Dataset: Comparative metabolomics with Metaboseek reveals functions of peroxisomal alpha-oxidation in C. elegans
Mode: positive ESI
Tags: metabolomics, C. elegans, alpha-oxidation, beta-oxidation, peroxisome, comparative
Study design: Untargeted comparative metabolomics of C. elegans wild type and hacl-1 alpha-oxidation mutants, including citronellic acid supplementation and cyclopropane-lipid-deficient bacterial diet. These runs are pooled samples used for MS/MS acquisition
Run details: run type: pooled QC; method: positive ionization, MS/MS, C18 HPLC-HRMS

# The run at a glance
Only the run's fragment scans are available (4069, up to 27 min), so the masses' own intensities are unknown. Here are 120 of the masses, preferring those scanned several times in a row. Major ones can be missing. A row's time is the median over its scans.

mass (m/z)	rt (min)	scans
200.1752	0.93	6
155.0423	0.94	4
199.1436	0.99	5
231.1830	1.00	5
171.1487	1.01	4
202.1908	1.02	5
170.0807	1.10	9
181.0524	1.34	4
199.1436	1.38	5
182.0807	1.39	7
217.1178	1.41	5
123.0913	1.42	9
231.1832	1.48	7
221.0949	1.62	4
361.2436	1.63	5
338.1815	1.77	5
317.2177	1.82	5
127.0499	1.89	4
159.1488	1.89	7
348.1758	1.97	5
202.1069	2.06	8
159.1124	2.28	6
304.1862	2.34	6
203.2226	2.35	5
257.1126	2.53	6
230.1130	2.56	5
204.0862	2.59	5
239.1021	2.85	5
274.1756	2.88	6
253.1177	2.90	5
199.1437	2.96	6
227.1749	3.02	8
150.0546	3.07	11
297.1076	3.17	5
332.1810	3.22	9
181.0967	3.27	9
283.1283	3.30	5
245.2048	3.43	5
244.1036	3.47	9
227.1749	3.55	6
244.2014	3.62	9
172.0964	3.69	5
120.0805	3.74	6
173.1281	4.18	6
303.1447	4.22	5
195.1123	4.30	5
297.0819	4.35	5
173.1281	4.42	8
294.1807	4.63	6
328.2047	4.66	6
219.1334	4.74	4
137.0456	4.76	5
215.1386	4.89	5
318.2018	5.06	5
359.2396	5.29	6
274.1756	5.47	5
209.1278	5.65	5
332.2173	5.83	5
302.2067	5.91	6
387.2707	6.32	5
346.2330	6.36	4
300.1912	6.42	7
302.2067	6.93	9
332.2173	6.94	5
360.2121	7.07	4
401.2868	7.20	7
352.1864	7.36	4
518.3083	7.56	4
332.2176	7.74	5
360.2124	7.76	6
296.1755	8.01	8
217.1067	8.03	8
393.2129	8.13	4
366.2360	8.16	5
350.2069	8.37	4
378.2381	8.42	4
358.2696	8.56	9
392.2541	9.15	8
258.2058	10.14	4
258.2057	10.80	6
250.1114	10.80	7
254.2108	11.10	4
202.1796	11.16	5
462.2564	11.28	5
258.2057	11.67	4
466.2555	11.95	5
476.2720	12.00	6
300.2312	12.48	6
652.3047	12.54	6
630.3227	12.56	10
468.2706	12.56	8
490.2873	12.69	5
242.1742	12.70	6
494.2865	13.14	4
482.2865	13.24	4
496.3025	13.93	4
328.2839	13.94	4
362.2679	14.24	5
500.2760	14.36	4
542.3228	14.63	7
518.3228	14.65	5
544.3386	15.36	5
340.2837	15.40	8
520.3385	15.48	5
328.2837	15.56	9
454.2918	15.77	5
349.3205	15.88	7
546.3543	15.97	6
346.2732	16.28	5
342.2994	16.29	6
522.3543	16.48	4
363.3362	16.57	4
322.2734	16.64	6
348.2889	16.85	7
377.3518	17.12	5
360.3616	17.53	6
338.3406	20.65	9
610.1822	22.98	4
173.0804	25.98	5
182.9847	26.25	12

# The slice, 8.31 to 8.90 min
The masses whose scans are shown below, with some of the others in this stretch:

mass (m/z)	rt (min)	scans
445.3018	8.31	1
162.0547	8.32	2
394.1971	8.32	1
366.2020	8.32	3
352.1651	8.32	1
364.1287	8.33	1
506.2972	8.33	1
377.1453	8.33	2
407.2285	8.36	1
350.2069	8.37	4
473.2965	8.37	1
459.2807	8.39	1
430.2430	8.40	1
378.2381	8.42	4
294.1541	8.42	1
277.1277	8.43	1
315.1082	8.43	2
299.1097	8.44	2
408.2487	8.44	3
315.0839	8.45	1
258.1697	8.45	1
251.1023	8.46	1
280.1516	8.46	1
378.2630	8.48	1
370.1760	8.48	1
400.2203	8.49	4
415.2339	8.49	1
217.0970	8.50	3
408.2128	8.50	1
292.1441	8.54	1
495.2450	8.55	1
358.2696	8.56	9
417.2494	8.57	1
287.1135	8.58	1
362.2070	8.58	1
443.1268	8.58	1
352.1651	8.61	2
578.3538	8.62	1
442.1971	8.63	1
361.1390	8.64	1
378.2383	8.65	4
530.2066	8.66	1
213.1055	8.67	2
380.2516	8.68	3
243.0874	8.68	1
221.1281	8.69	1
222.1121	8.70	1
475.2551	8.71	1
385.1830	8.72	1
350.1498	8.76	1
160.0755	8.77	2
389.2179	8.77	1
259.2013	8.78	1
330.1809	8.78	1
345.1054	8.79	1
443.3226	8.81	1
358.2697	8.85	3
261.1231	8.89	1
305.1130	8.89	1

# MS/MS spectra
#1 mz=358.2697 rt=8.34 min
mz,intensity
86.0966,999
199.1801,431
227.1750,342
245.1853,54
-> Likely formula C18H35N3O4 ([M+H]+, ion C18H36N3O4+). (p = 0.99).
Ranked candidates for C18H35N3O4 [M+H]+:
  Leu-leu-leu, CC(C)CC(N)C(=O)NC(CC(C)C)C(=O)NC(CC(C)C)C(=O)O 0.15
  Ile-Ile-Ile, CCC(C)C(N)C(=O)NC(C(=O)NC(C(=O)O)C(C)CC)C(C)CC 0.04
  something else 0.81
Peaks:
  86.0966: C5H12N+
  199.1801: C11H23N2O+
  227.1750: C12H23N2O2+
  245.1853: C12H25N2O3+

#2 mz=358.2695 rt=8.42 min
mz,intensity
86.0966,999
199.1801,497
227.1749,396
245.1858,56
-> Likely formula C18H35N3O4 ([M+H]+, ion C18H36N3O4+). (p = 0.99).
Ranked candidates for C18H35N3O4 [M+H]+:
  Leu-leu-leu, CC(C)CC(N)C(=O)NC(CC(C)C)C(=O)NC(CC(C)C)C(=O)O 0.15
  Ile-Ile-Ile, CCC(C)C(N)C(=O)NC(C(=O)NC(C(=O)O)C(C)CC)C(C)CC 0.04
  something else 0.81
Peaks:
  86.0966: C5H12N+
  199.1801: C11H23N2O+
  227.1749: C12H23N2O2+
  245.1858: C12H25N2O3+

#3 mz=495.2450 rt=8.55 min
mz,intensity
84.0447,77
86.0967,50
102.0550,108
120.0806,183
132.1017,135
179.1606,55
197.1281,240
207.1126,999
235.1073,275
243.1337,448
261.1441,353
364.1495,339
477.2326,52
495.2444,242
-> Likely formula C23H34N4O8 ([M+H]+, ion C23H35N4O8+). (p = 0.95). Likely class: Polypeptides.
Ranked candidates for C23H34N4O8 [M+H]+:
  CC(C)CC(NC(=O)C(CCC(=O)O)NC(=O)C(Cc1ccccc1)NC(=O)C(N)CO)C(=O)O (in silico) 0.12
  CCC(C)C(NC(=O)C(CCC(=O)O)NC(=O)C(Cc1ccccc1)NC(=O)C(N)CO)C(=O)O (in silico) 0.05
  something else 0.83
Peaks:
  84.0447: C4H6NO+
  86.0967: C5H12N+
  102.0550: C4H8NO2+
  120.0806: C8H10N+
  132.1017: C6H14NO2+
  197.1281: C10H17N2O2+
  207.1126: C11H15N2O2+
  235.1073: C12H15N2O3+
  243.1337: C11H19N2O4+
  261.1441: C11H21N2O5+
  364.1495: C17H22N3O6+
  477.2326: C23H33N4O7+
  495.2444: C23H35N4O8+ precursor

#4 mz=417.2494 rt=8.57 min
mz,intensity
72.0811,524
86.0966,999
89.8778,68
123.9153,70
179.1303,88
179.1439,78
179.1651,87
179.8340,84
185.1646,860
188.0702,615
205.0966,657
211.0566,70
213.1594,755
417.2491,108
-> Tentatively CCC(C)C(N)C(=O)NC(C(=O)NC(Cc1c[nH]c2ccccc12)C(=O)O)C(C)C or a related isomer (C22H32N4O4, [M+H]+). (p = 0.52). Likely class: Polypeptides.
Peaks:
  72.0811: C4H10N+
  86.0966: C5H12N+
  185.1646: C10H21N2O+
  188.0702: C11H10NO2+
  205.0966: C11H13N2O2+
  213.1594: C11H21N2O2+
  417.2491: C22H33N4O4+ precursor

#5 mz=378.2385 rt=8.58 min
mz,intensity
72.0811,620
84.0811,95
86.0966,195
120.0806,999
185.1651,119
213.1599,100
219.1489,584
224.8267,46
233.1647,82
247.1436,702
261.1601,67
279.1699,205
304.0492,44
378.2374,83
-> Tentatively Phe-Leu-Val, CC(C)CC(NC(=O)C(N)Cc1ccccc1)C(=O)NC(C(=O)O)C(C)C or a related isomer (C20H31N3O4, [M+H]+). (p = 0.52). Likely class: Polypeptides.
Peaks:
  72.0811: C4H10N+
  84.0811: C5H10N+
  86.0966: C5H12N+
  120.0806: C8H10N+
  185.1651: C10H21N2O+
  213.1599: C11H21N2O2+
  219.1489: C13H19N2O+
  233.1647: C14H21N2O+
  247.1436: C14H19N2O2+
  261.1601: C15H21N2O2+
  279.1699: C15H23N2O3+
  378.2374: C20H32N3O4+ precursor

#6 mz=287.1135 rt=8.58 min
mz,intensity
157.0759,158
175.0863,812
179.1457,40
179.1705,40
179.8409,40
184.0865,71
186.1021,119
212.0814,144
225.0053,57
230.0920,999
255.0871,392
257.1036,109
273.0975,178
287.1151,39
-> Likely formula C14H14N4O3 ([M+H]+, ion C14H15N4O3+). (p = 0.94). Likely class: Pteridines and derivatives.
Ranked candidates for C14H14N4O3 [M+H]+:
  10-(methoxymethyl)-7,8-dimethylbenzo[g]pteridine-2,4-dione, COCn1c2nc(=O)[nH]c(=O)c-2nc2cc(C)c(C)cc21 0.32
  10-(2-hydroxyethyl)-7,8-dimethylbenzo[g]pteridine-2,4-dione, Cc1cc2nc3c(=O)[nH]c(=O)nc-3n(CCO)c2cc1C 0.08
  COCn1c(=O)nc(O)c2nc3cc(C)c(C)cc3nc21 (in silico) 0.04
  Cc1cc2c(cc1C)[n+]([O-])c1c(=O)n(C)c(=O)nc-1n2C 0.03
  something else 0.53
Peaks:
  157.0759: C10H9N2+
  175.0863: C10H11N2O+
  184.0865: C11H10N3+
  186.1021: C11H12N3+
  212.0814: C12H10N3O+
  230.0920: C12H12N3O2+
  255.0871: C13H11N4O2+
  257.1036: C13H13N4O2+
  273.0975: C13H13N4O3+
  287.1151: C14H15N4O3+ precursor

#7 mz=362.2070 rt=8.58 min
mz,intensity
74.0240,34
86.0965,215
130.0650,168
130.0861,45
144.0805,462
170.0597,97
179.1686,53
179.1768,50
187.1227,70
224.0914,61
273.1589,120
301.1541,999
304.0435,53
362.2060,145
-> Ion formula probably C19H28N3O4+. (p = 0.65).
Ranked candidates for C19H27N3O4 [M+H]+:
  CCC(C)C(NC(=O)C(Cc1c[nH]c2ccccc12)[N+](C)(C)[O-])C(=O)O 0.23
  CC(C)CC(NC(=O)C(Cc1c[nH]c2ccccc12)[N+](C)(C)[O-])C(=O)O (in silico) 0.10
  something else 0.67
Peaks:
  86.0965: C5H12N+
  130.0650: C9H8N+
  130.0861: C6H12NO2+
  144.0805: C10H10N+
  170.0597: C11H8NO+
  187.1227: C12H15N2+
  224.0914: C11H14NO4+
  273.1589: C16H21N2O2+
  301.1541: C17H21N2O3+
  362.2060: C19H28N3O4+ precursor

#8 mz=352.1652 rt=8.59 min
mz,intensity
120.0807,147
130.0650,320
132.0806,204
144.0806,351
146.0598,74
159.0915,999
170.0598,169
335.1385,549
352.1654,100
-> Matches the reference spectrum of Trp-Phe. Formula C20H21N3O3, ion [M+H]+, structure NC(Cc1c[nH]c2ccccc12)C(=O)NC(Cc1ccccc1)C(=O)O. Isomers are not excluded. Class: Organic acids and derivatives / Carboxylic acids and derivatives.
Peaks:
  120.0807: C8H10N+ phenylalanine immonium
  130.0650: C9H8N+ indolylmethyl (quinolinium)
  132.0806: C9H10N+ (piece *Cc1c[nH]c2ccccc12)
  144.0806: C10H10N+
  146.0598: C9H8NO+
  159.0915: C10H11N2+ tryptophan immonium
  170.0598: C11H8NO+
  335.1385: C20H19N2O3+
  352.1654: C20H22N3O3+ precursor

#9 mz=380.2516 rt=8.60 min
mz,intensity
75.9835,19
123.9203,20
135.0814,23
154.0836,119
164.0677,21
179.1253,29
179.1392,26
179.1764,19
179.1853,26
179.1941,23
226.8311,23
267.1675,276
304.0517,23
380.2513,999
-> Tentatively Leu-Leu-Ile, CCC(C)C(NC(=O)C(CC(C)C)NC(=O)C(N)CC(C)C)C(=O)O or a related isomer (C18H35N3O4, [M+Na]+). Another ion of the same compound would help confirm this. (p = 0.51).
Peaks:
  154.0836: C6H13NNaO2+
  164.0677: C7H11NNaO2+
  179.1392: C7H19N2O3+
  267.1675: C12H24N2NaO3+
  380.2513: C18H35N3NaO4+ precursor

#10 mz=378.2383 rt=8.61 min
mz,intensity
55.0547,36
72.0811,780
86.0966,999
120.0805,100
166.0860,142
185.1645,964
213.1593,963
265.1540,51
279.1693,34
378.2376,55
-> Likely formula C20H31N3O4 ([M+H]+, ion C20H32N3O4+). (p = 1.00). Likely class: Polypeptides.
Ranked candidates for C20H31N3O4 [M+H]+:
  Ile-Val-Phe, CCC(C)C(N)C(=O)NC(C(=O)NC(Cc1ccccc1)C(=O)O)C(C)C 0.44
  Leu-Val-Phe, CC(C)CC(N)C(=O)NC(C(=O)NC(Cc1ccccc1)C(=O)O)C(C)C 0.04
  Val-Ile-Phe, CCC(C)C(NC(=O)C(N)C(C)C)C(=O)NC(Cc1ccccc1)C(=O)O 0.03
  something else 0.49
Peaks:
  72.0811: C4H10N+
  86.0966: C5H12N+
  120.0805: C8H10N+
  166.0860: C9H12NO2+
  185.1645: C10H21N2O+
  213.1593: C11H21N2O2+
  265.1540: C14H21N2O3+
  378.2376: C20H32N3O4+ precursor

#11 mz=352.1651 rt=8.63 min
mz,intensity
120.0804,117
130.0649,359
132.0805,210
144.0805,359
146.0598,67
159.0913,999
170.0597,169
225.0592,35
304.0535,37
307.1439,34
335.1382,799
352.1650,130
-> Putatively Trp-Phe (C20H21N3O3, [M+H]+): NC(Cc1c[nH]c2ccccc12)C(=O)NC(Cc1ccccc1)C(=O)O Regioisomers cannot be ruled out by MS2. Compound class: Carboxylic acids and derivatives.
Peaks:
  120.0804: C8H10N+ phenylalanine immonium
  130.0649: C9H8N+ indolylmethyl (quinolinium)
  132.0805: C9H10N+ (piece *Cc1c[nH]c2ccccc12)
  144.0805: C10H10N+
  146.0598: C9H8NO+
  159.0913: C10H11N2+ tryptophan immonium
  170.0597: C11H8NO+
  307.1439: C19H19N2O2+
  335.1382: C20H19N2O3+
  352.1650: C20H22N3O3+ precursor

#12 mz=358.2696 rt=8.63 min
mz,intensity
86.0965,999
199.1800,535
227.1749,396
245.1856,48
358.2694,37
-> Likely formula C18H35N3O4 ([M+H]+, ion C18H36N3O4+). (p = 0.99).
Ranked candidates for C18H35N3O4 [M+H]+:
  Leu-leu-leu, CC(C)CC(N)C(=O)NC(CC(C)C)C(=O)NC(CC(C)C)C(=O)O 0.15
  Ile-Ile-Ile, CCC(C)C(N)C(=O)NC(C(=O)NC(C(=O)O)C(C)CC)C(C)CC 0.04
  something else 0.81
Peaks:
  86.0965: C5H12N+
  199.1800: C11H23N2O+
  227.1749: C12H23N2O2+
  245.1856: C12H25N2O3+
  358.2694: C18H36N3O4+ precursor

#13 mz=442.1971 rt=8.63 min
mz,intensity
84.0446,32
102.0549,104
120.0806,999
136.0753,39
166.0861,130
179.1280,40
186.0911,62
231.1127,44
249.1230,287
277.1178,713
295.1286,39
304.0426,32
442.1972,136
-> Tentatively Glu-Phe-Phe, NC(CCC(=O)O)C(=O)NC(Cc1ccccc1)C(=O)NC(Cc1ccccc1)C(=O)O or a related isomer (C23H27N3O6, [M+H]+). (p = 0.52).
Ranked candidates for C23H27N3O6 [M+H]+:
  Glu-Phe-Phe, NC(CCC(=O)O)C(=O)NC(Cc1ccccc1)C(=O)NC(Cc1ccccc1)C(=O)O 0.09
  Phe-Glu-Phe, NC(Cc1ccccc1)C(=O)NC(CCC(=O)O)C(=O)NC(Cc1ccccc1)C(=O)O 0.05
  something else 0.86
Peaks:
  102.0549: C4H8NO2+
  120.0806: C8H10N+
  166.0861: C9H12NO2+
  186.0911: C12H12NO+
  231.1127: C13H15N2O2+
  249.1230: C13H17N2O3+
  277.1178: C14H17N2O4+
  442.1972: C23H28N3O6+ precursor

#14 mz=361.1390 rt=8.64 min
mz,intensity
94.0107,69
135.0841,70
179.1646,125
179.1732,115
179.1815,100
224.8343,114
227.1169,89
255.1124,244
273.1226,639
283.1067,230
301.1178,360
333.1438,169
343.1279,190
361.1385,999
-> Ranked ion formulas (unconfirmed): C18H21N2O6+ 0.84. Top candidate: [M+H]+ of C18H20N2O6. If C18H21N2O6+: fragment formulas: 343.1279 C18H19N2O5+, 333.1438 C17H21N2O5+, 301.1178 C16H17N2O4+, 283.1067 C16H15N2O3+, 273.1226 C15H17N2O3+, 255.1124 C15H15N2O2+, 227.1169 C14H15N2O+. Neutral losses: H2O to 343.1279, CO to 333.1438, C2H4O2 to 301.1178.

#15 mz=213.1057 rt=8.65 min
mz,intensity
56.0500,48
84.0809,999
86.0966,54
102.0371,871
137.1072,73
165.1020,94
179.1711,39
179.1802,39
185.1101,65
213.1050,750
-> Likely formula C10H16N2OS ([M+H]+, ion C10H17N2OS+). (p = 0.71). Likely class: Carboxylic acids and derivatives.
Peaks:
  56.0500: C3H6N+
  84.0809: C5H10N+
  86.0966: C5H12N+
  102.0371: C4H8NS+
  137.1072: C8H13N2+
  165.1020: C9H13N2O+
  185.1101: C9H17N2S+
  213.1050: C10H17N2OS+ precursor

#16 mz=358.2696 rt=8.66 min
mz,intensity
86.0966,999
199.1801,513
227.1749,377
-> Likely formula C18H35N3O4 ([M+H]+, ion C18H36N3O4+). (p = 0.99).
Ranked candidates for C18H35N3O4 [M+H]+:
  Leu-leu-leu, CC(C)CC(N)C(=O)NC(CC(C)C)C(=O)NC(CC(C)C)C(=O)O 0.15
  Ile-Ile-Ile, CCC(C)C(N)C(=O)NC(C(=O)NC(C(=O)O)C(C)CC)C(C)CC 0.04
  something else 0.81
Peaks:
  86.0966: C5H12N+
  199.1801: C11H23N2O+
  227.1749: C12H23N2O2+

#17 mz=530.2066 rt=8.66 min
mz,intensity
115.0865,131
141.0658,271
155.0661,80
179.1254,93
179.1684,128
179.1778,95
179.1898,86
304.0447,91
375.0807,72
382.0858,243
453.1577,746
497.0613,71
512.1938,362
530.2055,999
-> Low-mass fragments fit 141.0658 C6H9N2O2+, 115.0865 C5H11N2O+.

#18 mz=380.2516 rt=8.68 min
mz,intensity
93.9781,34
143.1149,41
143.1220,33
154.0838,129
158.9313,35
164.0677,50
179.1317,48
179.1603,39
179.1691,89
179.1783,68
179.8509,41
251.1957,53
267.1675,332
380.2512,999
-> Tentatively Leu-Leu-Ile, CCC(C)C(NC(=O)C(CC(C)C)NC(=O)C(N)CC(C)C)C(=O)O or a related isomer (C18H35N3O4, [M+Na]+). Another ion of the same compound would help confirm this. (p = 0.51).
Peaks:
  154.0838: C6H13NNaO2+
  164.0677: C7H11NNaO2+
  179.1783: C13H23+
  251.1957: C11H27N2O4+
  267.1675: C12H24N2NaO3+
  380.2512: C18H35N3NaO4+ precursor

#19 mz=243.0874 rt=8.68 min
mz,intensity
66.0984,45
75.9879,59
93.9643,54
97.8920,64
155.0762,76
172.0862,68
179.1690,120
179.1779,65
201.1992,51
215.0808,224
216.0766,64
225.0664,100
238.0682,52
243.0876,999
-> Neutral losses: HCN to 216.0766. Low-mass fragments fit 172.0862 C10H10N3+.

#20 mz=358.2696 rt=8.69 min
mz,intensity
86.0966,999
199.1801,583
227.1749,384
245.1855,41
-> Likely formula C18H35N3O4 ([M+H]+, ion C18H36N3O4+). (p = 0.99).
Ranked candidates for C18H35N3O4 [M+H]+:
  Leu-leu-leu, CC(C)CC(N)C(=O)NC(CC(C)C)C(=O)NC(CC(C)C)C(=O)O 0.15
  Ile-Ile-Ile, CCC(C)C(N)C(=O)NC(C(=O)NC(C(=O)O)C(C)CC)C(C)CC 0.04
  something else 0.81
Peaks:
  86.0966: C5H12N+
  199.1801: C11H23N2O+
  227.1749: C12H23N2O2+
  245.1855: C12H25N2O3+

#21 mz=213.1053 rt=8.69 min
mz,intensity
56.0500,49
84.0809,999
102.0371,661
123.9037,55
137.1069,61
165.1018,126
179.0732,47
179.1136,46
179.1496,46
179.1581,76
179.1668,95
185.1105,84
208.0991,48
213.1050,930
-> Ion formula probably C10H17N2OS+. (p = 0.78). Likely class: Carboxylic acids and derivatives.
Peaks:
  56.0500: C3H6N+
  84.0809: C5H10N+
  102.0371: C4H8NS+
  137.1069: C8H13N2+
  165.1018: C9H13N2O+
  185.1105: C9H17N2S+
  213.1050: C10H17N2OS+ precursor

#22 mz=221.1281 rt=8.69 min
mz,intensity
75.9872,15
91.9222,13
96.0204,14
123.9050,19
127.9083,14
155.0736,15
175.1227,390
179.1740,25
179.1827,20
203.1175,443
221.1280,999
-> Likely formula C12H16N2O2 ([M+H]+, ion C12H17N2O2+). (p = 0.93).
Ranked candidates for C12H16N2O2 [M+H]+:
  4-(5,6,7,8-tetrahydro-1,8-naphthyridin-2-yl)butanoic acid, O=C(O)CCCc1ccc2c(n1)NCCC2 0.13
  Cc1nc(CCC(=O)O)nc2c1CCCC2 0.03
  something else 0.84
Peaks:
  175.1227: C11H15N2+
  203.1175: C12H15N2O+
  221.1280: C12H17N2O2+ precursor

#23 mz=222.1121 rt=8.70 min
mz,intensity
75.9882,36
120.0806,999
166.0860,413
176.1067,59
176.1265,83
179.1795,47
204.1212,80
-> Likely 3-phenyl-2-(propanoylamino)propanoic acid, CCC(=O)NC(Cc1ccccc1)C(=O)O (C12H15NO3, [M+H]+). (p = 0.73). Likely class: Carboxylic acids and derivatives.
Ranked candidates for C12H15NO3 [M+H]+:
  3-phenyl-2-(propanoylamino)propanoic acid, CCC(=O)NC(Cc1ccccc1)C(=O)O 0.73
  something else 0.27
Peaks:
  120.0806: C8H10N+ phenylalanine immonium
  166.0860: C9H12NO2+ (piece *NC(Cc1ccccc1)C(=O)O)
  176.1067: C11H14NO+

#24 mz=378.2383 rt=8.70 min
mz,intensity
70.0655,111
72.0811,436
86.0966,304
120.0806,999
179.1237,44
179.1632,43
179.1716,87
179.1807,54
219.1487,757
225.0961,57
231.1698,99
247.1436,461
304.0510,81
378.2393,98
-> Tentatively Phe-Leu-Val, CC(C)CC(NC(=O)C(N)Cc1ccccc1)C(=O)NC(C(=O)O)C(C)C or a related isomer (C20H31N3O4, [M+H]+). (p = 0.53). Likely class: Polypeptides.
Peaks:
  70.0655: C4H8N+
  72.0811: C4H10N+
  86.0966: C5H12N+
  120.0806: C8H10N+
  219.1487: C13H19N2O+
  231.1698: C11H23N2O3+
  247.1436: C14H19N2O2+
  378.2393: C20H32N3O4+ precursor

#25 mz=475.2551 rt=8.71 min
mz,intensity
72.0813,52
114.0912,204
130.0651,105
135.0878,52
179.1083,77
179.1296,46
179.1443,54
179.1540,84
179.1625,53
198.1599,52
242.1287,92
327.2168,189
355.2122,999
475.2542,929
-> Low-mass fragments fit 130.0651 C9H8N+, 114.0912 C6H12NO+.

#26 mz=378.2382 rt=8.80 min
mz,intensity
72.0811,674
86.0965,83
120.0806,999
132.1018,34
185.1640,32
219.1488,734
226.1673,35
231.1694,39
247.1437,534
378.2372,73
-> Tentatively Phe-Leu-Val, CC(C)CC(NC(=O)C(N)Cc1ccccc1)C(=O)NC(C(=O)O)C(C)C or a related isomer (C20H31N3O4, [M+H]+). (p = 0.53). Likely class: Polypeptides.
Peaks:
  72.0811: C4H10N+
  86.0965: C5H12N+
  120.0806: C8H10N+
  219.1488: C13H19N2O+
  247.1437: C14H19N2O2+
  378.2372: C20H32N3O4+ precursor

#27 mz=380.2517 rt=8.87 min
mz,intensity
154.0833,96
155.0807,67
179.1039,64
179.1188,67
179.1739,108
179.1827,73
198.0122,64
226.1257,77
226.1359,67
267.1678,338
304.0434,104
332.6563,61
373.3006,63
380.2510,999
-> Ion formula C18H35N3NaO4+; adduct and structure open. Another ion of the same compound would help confirm this.

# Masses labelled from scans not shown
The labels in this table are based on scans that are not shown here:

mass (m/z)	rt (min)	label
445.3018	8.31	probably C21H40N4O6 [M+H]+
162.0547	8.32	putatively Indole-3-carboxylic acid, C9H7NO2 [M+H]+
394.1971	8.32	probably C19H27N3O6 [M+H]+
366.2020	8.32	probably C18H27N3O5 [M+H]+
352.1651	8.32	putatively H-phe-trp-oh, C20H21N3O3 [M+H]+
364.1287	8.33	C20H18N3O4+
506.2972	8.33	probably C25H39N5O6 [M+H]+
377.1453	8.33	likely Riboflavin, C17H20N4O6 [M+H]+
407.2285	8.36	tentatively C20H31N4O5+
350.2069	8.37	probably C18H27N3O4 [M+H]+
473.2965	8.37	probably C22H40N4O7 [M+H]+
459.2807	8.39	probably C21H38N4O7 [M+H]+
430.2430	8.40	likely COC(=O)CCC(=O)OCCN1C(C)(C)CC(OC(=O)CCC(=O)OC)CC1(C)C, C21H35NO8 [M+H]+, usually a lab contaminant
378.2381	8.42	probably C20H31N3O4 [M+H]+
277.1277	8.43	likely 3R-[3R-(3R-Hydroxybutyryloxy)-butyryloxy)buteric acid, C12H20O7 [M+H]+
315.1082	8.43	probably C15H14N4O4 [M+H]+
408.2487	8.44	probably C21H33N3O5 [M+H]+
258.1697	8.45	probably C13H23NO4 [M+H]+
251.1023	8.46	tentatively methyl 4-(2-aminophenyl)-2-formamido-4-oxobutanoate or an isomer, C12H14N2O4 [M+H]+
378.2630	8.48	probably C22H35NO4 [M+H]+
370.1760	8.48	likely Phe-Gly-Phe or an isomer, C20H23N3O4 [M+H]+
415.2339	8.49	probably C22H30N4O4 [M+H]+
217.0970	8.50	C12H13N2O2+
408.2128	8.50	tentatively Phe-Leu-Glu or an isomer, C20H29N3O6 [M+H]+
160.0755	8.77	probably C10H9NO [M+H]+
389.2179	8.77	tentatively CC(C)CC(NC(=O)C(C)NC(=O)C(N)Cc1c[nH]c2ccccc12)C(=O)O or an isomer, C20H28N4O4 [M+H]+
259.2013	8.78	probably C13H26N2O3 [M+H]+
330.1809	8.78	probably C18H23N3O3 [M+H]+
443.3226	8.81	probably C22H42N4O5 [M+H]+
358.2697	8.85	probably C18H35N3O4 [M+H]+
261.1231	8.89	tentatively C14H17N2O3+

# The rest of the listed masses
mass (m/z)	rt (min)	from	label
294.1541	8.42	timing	probably [M+NH4]+ of the molecule that gives 277.1277 (C12H20O7)
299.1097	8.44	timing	probably [M+Na]+ of the molecule that gives 277.1277 (C12H20O7)
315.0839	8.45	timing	probably [M+K]+ of the molecule that gives 277.1277 (C12H20O7)
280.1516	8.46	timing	probably [M+Na]+ of the molecule that gives 258.1697 (C13H23NO4)
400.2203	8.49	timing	probably [M+Na]+ of the molecule that gives 378.2381 (C20H31N3O4)
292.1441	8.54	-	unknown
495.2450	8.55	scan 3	probably C23H34N4O8 [M+H]+
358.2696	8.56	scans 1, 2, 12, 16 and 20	probably C18H35N3O4 [M+H]+
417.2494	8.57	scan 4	tentatively CCC(C)C(N)C(=O)NC(C(=O)NC(Cc1c[nH]c2ccccc12)C(=O)O)C(C)C or an isomer, C22H32N4O4 [M+H]+
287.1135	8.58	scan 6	probably C14H14N4O3 [M+H]+
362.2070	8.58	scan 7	tentatively C19H28N3O4+
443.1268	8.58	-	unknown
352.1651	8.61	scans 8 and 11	putatively Trp-Phe, C20H21N3O3 [M+H]+
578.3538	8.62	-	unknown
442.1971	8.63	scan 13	tentatively Glu-Phe-Phe or an isomer, C23H27N3O6 [M+H]+
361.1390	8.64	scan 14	unknown
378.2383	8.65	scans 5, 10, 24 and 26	tentatively Phe-Leu-Val or an isomer, C20H31N3O4 [M+H]+
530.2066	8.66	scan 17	unknown
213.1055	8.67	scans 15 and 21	probably C10H16N2OS [M+H]+
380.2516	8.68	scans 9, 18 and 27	tentatively Leu-Leu-Ile or an isomer, C18H35N3O4 [M+Na]+
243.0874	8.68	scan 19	unknown
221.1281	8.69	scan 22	probably C12H16N2O2 [M+H]+
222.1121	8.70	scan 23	likely 3-phenyl-2-(propanoylamino)propanoic acid, C12H15NO3 [M+H]+
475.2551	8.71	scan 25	unknown
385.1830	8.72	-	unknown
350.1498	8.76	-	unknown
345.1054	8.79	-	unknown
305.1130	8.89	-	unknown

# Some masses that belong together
- At 8.42 min, 2 masses probably come from one molecule, C20H31N3O4: 378.2381 [M+H]+ and 400.2203 [M+Na]+.
- At 8.43 min, 4 masses probably come from one molecule, likely 3R-[3R-(3R-Hydroxybutyryloxy)-butyryloxy)buteric acid (C12H20O7): 277.1277 [M+H]+, 299.1097 [M+Na]+, 294.1541 [M+NH4]+ and 315.0839 [M+K]+.
- At 8.45 min, 2 masses probably come from one molecule, C13H23NO4: 258.1697 [M+H]+ and 280.1516 [M+Na]+.